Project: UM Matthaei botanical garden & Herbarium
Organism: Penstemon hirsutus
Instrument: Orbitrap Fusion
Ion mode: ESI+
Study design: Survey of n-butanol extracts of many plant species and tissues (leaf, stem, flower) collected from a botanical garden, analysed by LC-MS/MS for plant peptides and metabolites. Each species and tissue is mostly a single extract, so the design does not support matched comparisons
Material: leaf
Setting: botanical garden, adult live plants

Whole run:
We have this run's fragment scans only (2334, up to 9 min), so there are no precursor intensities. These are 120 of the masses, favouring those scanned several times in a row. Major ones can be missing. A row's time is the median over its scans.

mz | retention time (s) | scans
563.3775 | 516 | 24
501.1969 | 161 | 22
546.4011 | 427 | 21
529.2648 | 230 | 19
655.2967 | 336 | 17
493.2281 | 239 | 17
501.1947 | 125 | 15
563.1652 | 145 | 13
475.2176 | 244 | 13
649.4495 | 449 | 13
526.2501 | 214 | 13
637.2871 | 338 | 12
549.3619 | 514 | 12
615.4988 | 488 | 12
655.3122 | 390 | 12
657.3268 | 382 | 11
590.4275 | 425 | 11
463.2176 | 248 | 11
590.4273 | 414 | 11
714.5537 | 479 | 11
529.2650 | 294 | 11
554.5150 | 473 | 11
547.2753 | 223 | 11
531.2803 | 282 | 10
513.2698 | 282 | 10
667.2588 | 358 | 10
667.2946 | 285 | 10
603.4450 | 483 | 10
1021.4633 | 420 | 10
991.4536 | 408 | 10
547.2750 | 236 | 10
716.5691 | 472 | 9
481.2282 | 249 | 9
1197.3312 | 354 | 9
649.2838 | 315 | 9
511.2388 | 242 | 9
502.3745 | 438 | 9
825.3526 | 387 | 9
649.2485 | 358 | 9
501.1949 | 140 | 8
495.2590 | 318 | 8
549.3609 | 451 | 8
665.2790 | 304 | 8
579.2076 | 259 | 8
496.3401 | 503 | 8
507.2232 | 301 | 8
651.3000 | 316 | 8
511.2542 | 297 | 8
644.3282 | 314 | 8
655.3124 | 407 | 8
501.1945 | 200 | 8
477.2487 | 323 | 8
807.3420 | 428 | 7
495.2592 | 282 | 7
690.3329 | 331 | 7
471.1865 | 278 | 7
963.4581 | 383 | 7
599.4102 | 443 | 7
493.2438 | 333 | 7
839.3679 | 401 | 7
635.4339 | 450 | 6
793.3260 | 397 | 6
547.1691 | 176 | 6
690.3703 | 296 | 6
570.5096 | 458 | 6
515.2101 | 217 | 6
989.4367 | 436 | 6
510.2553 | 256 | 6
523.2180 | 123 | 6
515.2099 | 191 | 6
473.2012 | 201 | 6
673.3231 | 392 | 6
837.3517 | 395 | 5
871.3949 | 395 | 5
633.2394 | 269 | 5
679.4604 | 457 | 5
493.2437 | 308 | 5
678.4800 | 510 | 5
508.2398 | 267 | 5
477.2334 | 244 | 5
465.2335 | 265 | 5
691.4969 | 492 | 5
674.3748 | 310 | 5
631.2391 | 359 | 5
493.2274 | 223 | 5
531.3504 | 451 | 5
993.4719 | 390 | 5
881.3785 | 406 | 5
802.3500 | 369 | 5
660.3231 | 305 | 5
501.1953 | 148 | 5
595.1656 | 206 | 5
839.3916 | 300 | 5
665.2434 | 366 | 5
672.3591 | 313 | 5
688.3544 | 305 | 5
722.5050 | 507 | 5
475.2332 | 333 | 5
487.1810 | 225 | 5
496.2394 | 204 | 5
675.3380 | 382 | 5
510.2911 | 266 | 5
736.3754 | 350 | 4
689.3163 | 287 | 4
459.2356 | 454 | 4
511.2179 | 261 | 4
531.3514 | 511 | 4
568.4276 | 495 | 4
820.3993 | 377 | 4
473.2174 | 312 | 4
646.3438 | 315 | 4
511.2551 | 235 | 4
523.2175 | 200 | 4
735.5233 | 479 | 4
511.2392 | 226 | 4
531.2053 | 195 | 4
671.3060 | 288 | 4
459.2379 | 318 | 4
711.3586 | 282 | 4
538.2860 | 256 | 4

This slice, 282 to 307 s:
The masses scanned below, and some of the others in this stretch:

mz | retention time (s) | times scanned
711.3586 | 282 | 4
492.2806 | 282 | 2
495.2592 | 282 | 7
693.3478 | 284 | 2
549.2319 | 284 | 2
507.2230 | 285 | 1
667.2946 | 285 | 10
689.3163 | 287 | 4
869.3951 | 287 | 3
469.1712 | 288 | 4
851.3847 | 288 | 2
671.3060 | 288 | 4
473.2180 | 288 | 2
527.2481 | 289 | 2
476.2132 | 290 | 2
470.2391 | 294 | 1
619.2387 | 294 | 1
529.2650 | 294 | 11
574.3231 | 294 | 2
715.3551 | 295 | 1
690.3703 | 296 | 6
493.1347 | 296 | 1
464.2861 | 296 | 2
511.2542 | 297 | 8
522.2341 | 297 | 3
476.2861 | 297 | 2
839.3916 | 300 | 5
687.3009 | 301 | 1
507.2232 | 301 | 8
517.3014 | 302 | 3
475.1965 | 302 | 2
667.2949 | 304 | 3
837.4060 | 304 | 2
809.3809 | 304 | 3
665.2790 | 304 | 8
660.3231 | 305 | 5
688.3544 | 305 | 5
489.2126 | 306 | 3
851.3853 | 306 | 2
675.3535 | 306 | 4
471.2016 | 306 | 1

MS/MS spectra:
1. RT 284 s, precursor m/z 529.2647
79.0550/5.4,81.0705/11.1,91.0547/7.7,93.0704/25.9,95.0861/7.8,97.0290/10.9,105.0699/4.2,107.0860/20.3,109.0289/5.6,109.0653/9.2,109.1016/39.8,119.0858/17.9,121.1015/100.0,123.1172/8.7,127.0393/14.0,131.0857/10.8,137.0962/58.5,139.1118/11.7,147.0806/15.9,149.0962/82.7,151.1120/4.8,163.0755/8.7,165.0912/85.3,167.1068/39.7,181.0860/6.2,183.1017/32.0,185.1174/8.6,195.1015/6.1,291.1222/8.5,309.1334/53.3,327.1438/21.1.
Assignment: Composition C26H41O11+; not identified further.
Assigned peaks:
  79.0550: C6H7+
  81.0705: C6H9+
  91.0547: C7H7+
  93.0704: C7H9+
  95.0861: C7H11+
  97.0290: C5H5O2+
  105.0699: C8H9+
  107.0860: C8H11+
  109.0289: C6H5O2+
  109.0653: C7H9O+
  109.1016: C8H13+
  119.0858: C9H11+
  123.1172: C9H15+
  127.0393: C6H7O3+
  131.0857: C10H11+
  137.0962: C9H13O+
  139.1118: C9H15O+
  151.1120: C10H15O+
  181.0860: C10H13O3+
  183.1017: C10H15O3+
  185.1174: C10H17O3+
  195.1015: C11H15O3+
  291.1222: C16H19O5+
  309.1334: C16H21O6+
  327.1438: C16H23O7+

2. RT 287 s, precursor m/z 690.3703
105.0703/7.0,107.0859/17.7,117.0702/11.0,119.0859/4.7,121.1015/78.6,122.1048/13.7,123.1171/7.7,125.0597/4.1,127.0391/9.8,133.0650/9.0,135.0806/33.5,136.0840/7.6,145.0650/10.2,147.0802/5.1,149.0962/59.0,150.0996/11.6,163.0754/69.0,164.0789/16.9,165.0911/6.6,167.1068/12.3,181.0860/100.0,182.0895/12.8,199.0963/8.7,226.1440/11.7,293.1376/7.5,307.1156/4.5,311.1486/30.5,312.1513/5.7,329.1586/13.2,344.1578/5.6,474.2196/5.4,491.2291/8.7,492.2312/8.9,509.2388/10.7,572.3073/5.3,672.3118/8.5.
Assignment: Fragments with one fitting formula: 127.0391 C6H7O3+, 123.1171 C9H15+, 117.0702 C9H9+, 107.0859 C8H11+, 105.0703 C8H9+. Formula: undetermined. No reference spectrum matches.

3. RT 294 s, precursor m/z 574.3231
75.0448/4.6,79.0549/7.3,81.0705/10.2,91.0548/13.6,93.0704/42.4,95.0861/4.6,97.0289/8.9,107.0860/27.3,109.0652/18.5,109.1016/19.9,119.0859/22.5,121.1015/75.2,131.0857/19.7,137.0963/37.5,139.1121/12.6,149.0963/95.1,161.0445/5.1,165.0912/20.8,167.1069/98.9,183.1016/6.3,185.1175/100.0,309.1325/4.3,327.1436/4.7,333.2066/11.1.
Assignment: Ion C28H48NO11+, likely [M+NH4]+ of C28H44O11; structure open.
Assigned peaks:
  75.0448: C3H7O2+
  79.0549: C6H7+
  81.0705: C6H9+
  91.0548: C7H7+
  93.0704: C7H9+
  95.0861: C7H11+
  97.0289: C5H5O2+
  107.0860: C8H11+
  109.0652: C7H9O+
  109.1016: C8H13+
  119.0859: C9H11+
  131.0857: C10H11+
  137.0963: C9H13O+
  139.1121: C9H15O+
  161.0445: C6H9O5+
  183.1016: C10H15O3+
  185.1175: C10H17O3+
  309.1325: C16H21O6+
  327.1436: C16H23O7+
  333.2066: C20H29O4+

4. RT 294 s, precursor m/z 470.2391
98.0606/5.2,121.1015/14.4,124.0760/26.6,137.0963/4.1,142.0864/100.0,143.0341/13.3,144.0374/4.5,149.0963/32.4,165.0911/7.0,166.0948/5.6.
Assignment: Best ion formula, uncertain: C23H36NO9+. A better scan would help confirm this.
Assigned peaks:
  137.0963: C9H13O+
  143.0341: C6H7O4+

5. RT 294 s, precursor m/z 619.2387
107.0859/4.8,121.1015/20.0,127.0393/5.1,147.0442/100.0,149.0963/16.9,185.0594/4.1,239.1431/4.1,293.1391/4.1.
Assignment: Composition C31H39O13+; not identified further.
Assigned peaks:
  107.0859: C8H11+
  127.0393: C6H7O3+
  147.0442: C9H7O2+
  185.0594: C12H9O2+
  239.1431: C17H19O+
  293.1391: C16H21O5+

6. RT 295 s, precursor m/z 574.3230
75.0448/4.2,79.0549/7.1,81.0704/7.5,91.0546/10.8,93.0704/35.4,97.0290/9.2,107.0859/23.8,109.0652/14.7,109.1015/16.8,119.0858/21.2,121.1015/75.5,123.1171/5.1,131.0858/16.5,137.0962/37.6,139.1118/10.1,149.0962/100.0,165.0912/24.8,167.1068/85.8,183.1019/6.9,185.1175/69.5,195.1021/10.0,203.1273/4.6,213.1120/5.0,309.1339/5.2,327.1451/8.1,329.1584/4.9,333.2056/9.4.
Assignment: Ion C28H48NO11+, likely [M+NH4]+ of C28H44O11; structure open.
Assigned peaks:
  75.0448: C3H7O2+
  79.0549: C6H7+
  81.0704: C6H9+
  91.0546: C7H7+
  93.0704: C7H9+
  97.0290: C5H5O2+
  107.0859: C8H11+
  109.0652: C7H9O+
  109.1015: C8H13+
  119.0858: C9H11+
  123.1171: C9H15+
  131.0858: C10H11+
  137.0962: C9H13O+
  139.1118: C9H15O+
  183.1019: C10H15O3+
  185.1175: C10H17O3+
  195.1021: C11H15O3+
  203.1273: C10H19O4+
  213.1120: C11H17O4+
  309.1339: C16H21O6+
  327.1451: C16H23O7+
  329.1584: C16H25O7+
  333.2056: C20H29O4+

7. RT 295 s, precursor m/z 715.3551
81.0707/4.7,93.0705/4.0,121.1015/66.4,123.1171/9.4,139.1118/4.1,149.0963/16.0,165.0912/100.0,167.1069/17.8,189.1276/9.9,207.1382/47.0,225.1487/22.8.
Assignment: Fragments with one fitting formula: 123.1171 C9H15+. Tentative formulas, best first: C35H55O15+, score 0.48. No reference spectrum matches.

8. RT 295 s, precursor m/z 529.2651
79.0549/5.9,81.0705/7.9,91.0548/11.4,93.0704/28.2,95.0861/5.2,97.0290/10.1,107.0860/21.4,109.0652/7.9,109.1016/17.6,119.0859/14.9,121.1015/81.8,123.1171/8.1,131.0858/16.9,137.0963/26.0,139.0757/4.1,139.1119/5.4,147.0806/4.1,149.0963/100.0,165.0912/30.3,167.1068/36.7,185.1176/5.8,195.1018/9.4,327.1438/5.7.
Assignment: Ion C26H41O11+, likely [M+H]+ of C26H40O11; structure open.
Assigned peaks:
  79.0549: C6H7+
  81.0705: C6H9+
  91.0548: C7H7+
  93.0704: C7H9+
  95.0861: C7H11+
  97.0290: C5H5O2+
  107.0860: C8H11+
  109.0652: C7H9O+
  109.1016: C8H13+
  119.0859: C9H11+
  123.1171: C9H15+
  131.0858: C10H11+
  137.0963: C9H13O+
  139.0757: C8H11O2+
  139.1119: C9H15O+
  185.1176: C10H17O3+
  195.1018: C11H15O3+
  327.1438: C16H23O7+

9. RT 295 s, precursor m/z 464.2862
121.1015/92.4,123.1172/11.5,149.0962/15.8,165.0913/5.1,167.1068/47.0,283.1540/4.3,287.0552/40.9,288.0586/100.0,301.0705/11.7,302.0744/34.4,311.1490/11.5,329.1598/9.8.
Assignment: Fragments with one fitting formula: 123.1172 C9H15+. Formula: undetermined. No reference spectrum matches.

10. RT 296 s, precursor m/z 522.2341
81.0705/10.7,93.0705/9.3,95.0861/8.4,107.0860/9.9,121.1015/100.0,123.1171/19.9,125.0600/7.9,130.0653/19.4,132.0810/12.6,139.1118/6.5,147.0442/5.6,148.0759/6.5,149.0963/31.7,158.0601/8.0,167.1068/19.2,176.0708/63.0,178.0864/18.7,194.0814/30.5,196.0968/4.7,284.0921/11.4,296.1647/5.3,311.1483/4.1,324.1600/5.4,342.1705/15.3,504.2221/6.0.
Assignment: Best ion formula, uncertain: C26H36NO10+.
Assigned peaks:
  81.0705: C6H9+
  93.0705: C7H9+
  95.0861: C7H11+
  107.0860: C8H11+
  123.1171: C9H15+
  125.0600: C7H9O2+
  130.0653: C9H8N+
  132.0810: C9H10N+
  139.1118: C9H15O+
  147.0442: C9H7O2+
  148.0759: C9H10NO+
  158.0601: C10H8NO+
  176.0708: C10H10NO2+
  178.0864: C10H12NO2+
  194.0814: C10H12NO3+
  196.0968: C10H14NO3+
  284.0921: C16H14NO4+
  296.1647: C19H22NO2+
  311.1483: C16H23O6+
  324.1600: C20H22NO3+
  342.1705: C20H24NO4+
  504.2221: C26H34NO9+ loss of H2O

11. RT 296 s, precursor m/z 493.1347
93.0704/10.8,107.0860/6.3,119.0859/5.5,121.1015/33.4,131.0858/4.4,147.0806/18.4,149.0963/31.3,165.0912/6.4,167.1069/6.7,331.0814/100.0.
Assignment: Best ion formula, uncertain: C23H25O12+.
Assigned peaks:
  93.0704: C7H9+
  107.0860: C8H11+
  119.0859: C9H11+
  131.0858: C10H11+
  331.0814: C17H15O7+

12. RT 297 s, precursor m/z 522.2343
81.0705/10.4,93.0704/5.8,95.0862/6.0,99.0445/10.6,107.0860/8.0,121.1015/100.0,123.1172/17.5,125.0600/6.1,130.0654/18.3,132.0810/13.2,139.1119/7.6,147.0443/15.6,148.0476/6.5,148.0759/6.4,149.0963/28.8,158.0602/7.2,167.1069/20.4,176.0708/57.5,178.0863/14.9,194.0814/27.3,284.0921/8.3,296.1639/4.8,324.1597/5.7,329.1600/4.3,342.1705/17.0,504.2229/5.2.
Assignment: Best ion formula, uncertain: C26H36NO10+.
Assigned peaks:
  81.0705: C6H9+
  93.0704: C7H9+
  95.0862: C7H11+
  99.0445: C5H7O2+
  107.0860: C8H11+
  123.1172: C9H15+
  125.0600: C7H9O2+
  130.0654: C9H8N+
  132.0810: C9H10N+
  139.1119: C9H15O+
  147.0443: C9H7O2+
  148.0759: C9H10NO+
  158.0602: C10H8NO+
  176.0708: C10H10NO2+
  178.0863: C10H12NO2+
  194.0814: C10H12NO3+
  284.0921: C16H14NO4+
  296.1639: C19H22NO2+
  324.1597: C20H22NO3+
  329.1600: C16H25O7+
  342.1705: C20H24NO4+
  504.2229: C26H34NO9+ loss of H2O

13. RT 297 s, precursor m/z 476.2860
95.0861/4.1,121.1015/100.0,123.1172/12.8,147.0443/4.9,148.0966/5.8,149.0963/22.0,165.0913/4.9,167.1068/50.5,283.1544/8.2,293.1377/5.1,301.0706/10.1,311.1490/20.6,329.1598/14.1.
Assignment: Best ion formula, uncertain: C23H42NO9+.
Assigned peaks:
  95.0861: C7H11+
  123.1172: C9H15+
  147.0443: C9H7O2+
  283.1544: C15H23O5+
  329.1598: C16H25O7+

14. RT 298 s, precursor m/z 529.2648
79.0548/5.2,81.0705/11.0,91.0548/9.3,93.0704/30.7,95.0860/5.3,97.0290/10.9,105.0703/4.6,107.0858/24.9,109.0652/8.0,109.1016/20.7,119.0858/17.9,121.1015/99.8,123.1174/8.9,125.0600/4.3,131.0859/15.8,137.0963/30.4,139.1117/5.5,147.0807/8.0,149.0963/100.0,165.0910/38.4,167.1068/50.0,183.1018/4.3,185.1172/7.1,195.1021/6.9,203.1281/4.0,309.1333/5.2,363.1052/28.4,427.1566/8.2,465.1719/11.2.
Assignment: Ion C26H41O11+, likely [M+H]+ of C26H40O11; structure open.
Assigned peaks:
  79.0548: C6H7+
  81.0705: C6H9+
  91.0548: C7H7+
  93.0704: C7H9+
  95.0860: C7H11+
  97.0290: C5H5O2+
  105.0703: C8H9+
  107.0858: C8H11+
  109.0652: C7H9O+
  109.1016: C8H13+
  119.0858: C9H11+
  123.1174: C9H15+
  125.0600: C7H9O2+
  131.0859: C10H11+
  137.0963: C9H13O+
  139.1117: C9H15O+
  183.1018: C10H15O3+
  185.1172: C10H17O3+
  195.1021: C11H15O3+
  203.1281: C10H19O4+
  309.1333: C16H21O6+

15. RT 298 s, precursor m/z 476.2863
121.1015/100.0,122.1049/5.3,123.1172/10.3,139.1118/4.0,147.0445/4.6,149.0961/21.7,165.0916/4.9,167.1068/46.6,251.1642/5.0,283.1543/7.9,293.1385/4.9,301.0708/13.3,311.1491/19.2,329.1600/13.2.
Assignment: Best ion formula, uncertain: C23H42NO9+.
Assigned peaks:
  123.1172: C9H15+
  139.1118: C9H15O+
  147.0445: C9H7O2+
  251.1642: C15H23O3+
  283.1543: C15H23O5+
  329.1600: C16H25O7+

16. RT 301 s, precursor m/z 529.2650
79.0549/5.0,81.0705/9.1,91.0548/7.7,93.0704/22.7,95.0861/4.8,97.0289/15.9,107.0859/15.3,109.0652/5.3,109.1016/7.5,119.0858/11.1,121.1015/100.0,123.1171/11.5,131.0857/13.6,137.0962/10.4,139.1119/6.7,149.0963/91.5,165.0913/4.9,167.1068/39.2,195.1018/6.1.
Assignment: Composition C26H41O11+; not identified further.
Assigned peaks:
  79.0549: C6H7+
  81.0705: C6H9+
  91.0548: C7H7+
  93.0704: C7H9+
  95.0861: C7H11+
  97.0289: C5H5O2+
  107.0859: C8H11+
  109.0652: C7H9O+
  109.1016: C8H13+
  119.0858: C9H11+
  123.1171: C9H15+
  131.0857: C10H11+
  137.0962: C9H13O+
  139.1119: C9H15O+
  195.1018: C11H15O3+

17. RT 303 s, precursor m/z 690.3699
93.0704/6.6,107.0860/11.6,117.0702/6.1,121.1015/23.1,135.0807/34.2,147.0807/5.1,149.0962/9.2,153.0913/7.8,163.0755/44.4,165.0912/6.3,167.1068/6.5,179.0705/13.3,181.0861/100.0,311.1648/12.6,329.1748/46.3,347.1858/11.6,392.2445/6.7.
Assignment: Ion C33H56NO14+, likely [M+NH4]+ of C33H52O14; structure open.
Assigned peaks:
  93.0704: C7H9+
  107.0860: C8H11+
  117.0702: C9H9+
  153.0913: C9H13O2+
  179.0705: C10H11O3+
  181.0861: C10H13O3+
  311.1648: C20H23O3+
  329.1748: C20H25O4+
  347.1858: C20H27O5+
  392.2445: C22H34NO5+

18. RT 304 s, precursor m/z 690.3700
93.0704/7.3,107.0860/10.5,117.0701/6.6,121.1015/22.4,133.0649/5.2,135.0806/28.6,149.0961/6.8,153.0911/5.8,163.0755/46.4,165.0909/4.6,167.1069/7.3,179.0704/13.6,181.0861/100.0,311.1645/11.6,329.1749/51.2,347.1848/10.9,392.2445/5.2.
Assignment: Ion C33H56NO14+, likely [M+NH4]+ of C33H52O14; structure open.
Assigned peaks:
  93.0704: C7H9+
  107.0860: C8H11+
  117.0701: C9H9+
  133.0649: C9H9O+
  153.0911: C9H13O2+
  179.0704: C10H11O3+
  181.0861: C10H13O3+
  311.1645: C20H23O3+
  329.1749: C20H25O4+
  347.1848: C20H27O5+
  392.2445: C22H34NO5+

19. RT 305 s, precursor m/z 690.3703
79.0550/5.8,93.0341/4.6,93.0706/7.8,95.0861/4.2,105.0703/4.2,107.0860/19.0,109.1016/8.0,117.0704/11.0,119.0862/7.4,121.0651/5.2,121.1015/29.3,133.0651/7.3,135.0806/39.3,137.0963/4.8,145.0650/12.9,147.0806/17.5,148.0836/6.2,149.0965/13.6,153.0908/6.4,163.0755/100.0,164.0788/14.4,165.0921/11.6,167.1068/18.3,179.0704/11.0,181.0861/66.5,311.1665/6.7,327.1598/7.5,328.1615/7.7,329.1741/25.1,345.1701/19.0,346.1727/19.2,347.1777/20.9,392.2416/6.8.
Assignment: Ion C33H56NO14+, likely [M+NH4]+ of C33H52O14; structure open.
Assigned peaks:
  79.0550: C6H7+
  93.0341: C6H5O+
  93.0706: C7H9+
  95.0861: C7H11+
  105.0703: C8H9+
  107.0860: C8H11+
  109.1016: C8H13+
  117.0704: C9H9+
  119.0862: C9H11+
  121.0651: C8H9O+
  133.0651: C9H9O+
  137.0963: C9H13O+
  145.0650: C10H9O+
  153.0908: C9H13O2+
  179.0704: C10H11O3+
  181.0861: C10H13O3+
  327.1598: C20H23O4+
  328.1615: C12H26NO9+
  329.1741: C20H25O4+
  345.1701: C20H25O5+
  346.1727: C12H28NO10+

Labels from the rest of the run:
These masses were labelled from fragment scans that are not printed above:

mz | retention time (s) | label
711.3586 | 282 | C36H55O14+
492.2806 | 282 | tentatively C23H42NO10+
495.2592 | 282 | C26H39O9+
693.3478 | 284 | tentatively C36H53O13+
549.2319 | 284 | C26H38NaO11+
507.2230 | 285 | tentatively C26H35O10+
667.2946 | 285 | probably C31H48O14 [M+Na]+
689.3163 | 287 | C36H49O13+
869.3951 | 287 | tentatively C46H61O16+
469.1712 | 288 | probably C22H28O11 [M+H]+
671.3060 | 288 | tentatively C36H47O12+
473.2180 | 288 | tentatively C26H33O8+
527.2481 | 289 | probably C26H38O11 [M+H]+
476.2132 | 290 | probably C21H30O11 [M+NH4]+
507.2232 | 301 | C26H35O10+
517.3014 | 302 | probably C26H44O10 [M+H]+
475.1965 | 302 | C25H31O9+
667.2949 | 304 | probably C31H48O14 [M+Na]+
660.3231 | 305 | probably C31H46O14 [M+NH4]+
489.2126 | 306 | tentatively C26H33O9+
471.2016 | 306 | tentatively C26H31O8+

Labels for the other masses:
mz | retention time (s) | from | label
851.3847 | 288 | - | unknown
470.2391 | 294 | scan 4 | tentatively C23H36NO9+
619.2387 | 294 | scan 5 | C31H39O13+
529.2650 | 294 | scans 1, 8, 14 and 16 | probably C26H40O11 [M+H]+
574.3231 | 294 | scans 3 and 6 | probably C28H44O11 [M+NH4]+
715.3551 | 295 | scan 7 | unknown
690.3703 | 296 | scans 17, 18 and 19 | probably C33H52O14 [M+NH4]+
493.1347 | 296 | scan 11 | tentatively C23H25O12+
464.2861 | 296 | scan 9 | unknown
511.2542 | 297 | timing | probably [M+H-H2O]+ of the molecule that gives 529.2650 (C26H40O11)
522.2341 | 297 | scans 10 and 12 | tentatively C26H36NO10+
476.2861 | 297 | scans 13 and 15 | tentatively C23H42NO9+
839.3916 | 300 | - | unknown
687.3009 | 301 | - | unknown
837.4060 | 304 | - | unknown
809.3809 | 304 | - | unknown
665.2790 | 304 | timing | probably [M+Na]+ of the molecule that gives 660.3231 (C31H46O14)
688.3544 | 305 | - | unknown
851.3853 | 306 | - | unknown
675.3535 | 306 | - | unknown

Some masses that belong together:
- At 294 s, 2 masses probably come from one molecule, C26H40O11: 529.2650 [M+H]+ and 511.2542 [M+H-H2O]+.
- At 305 s, 2 masses probably come from one molecule, C31H46O14: 660.3231 [M+NH4]+ and 665.2790 [M+Na]+.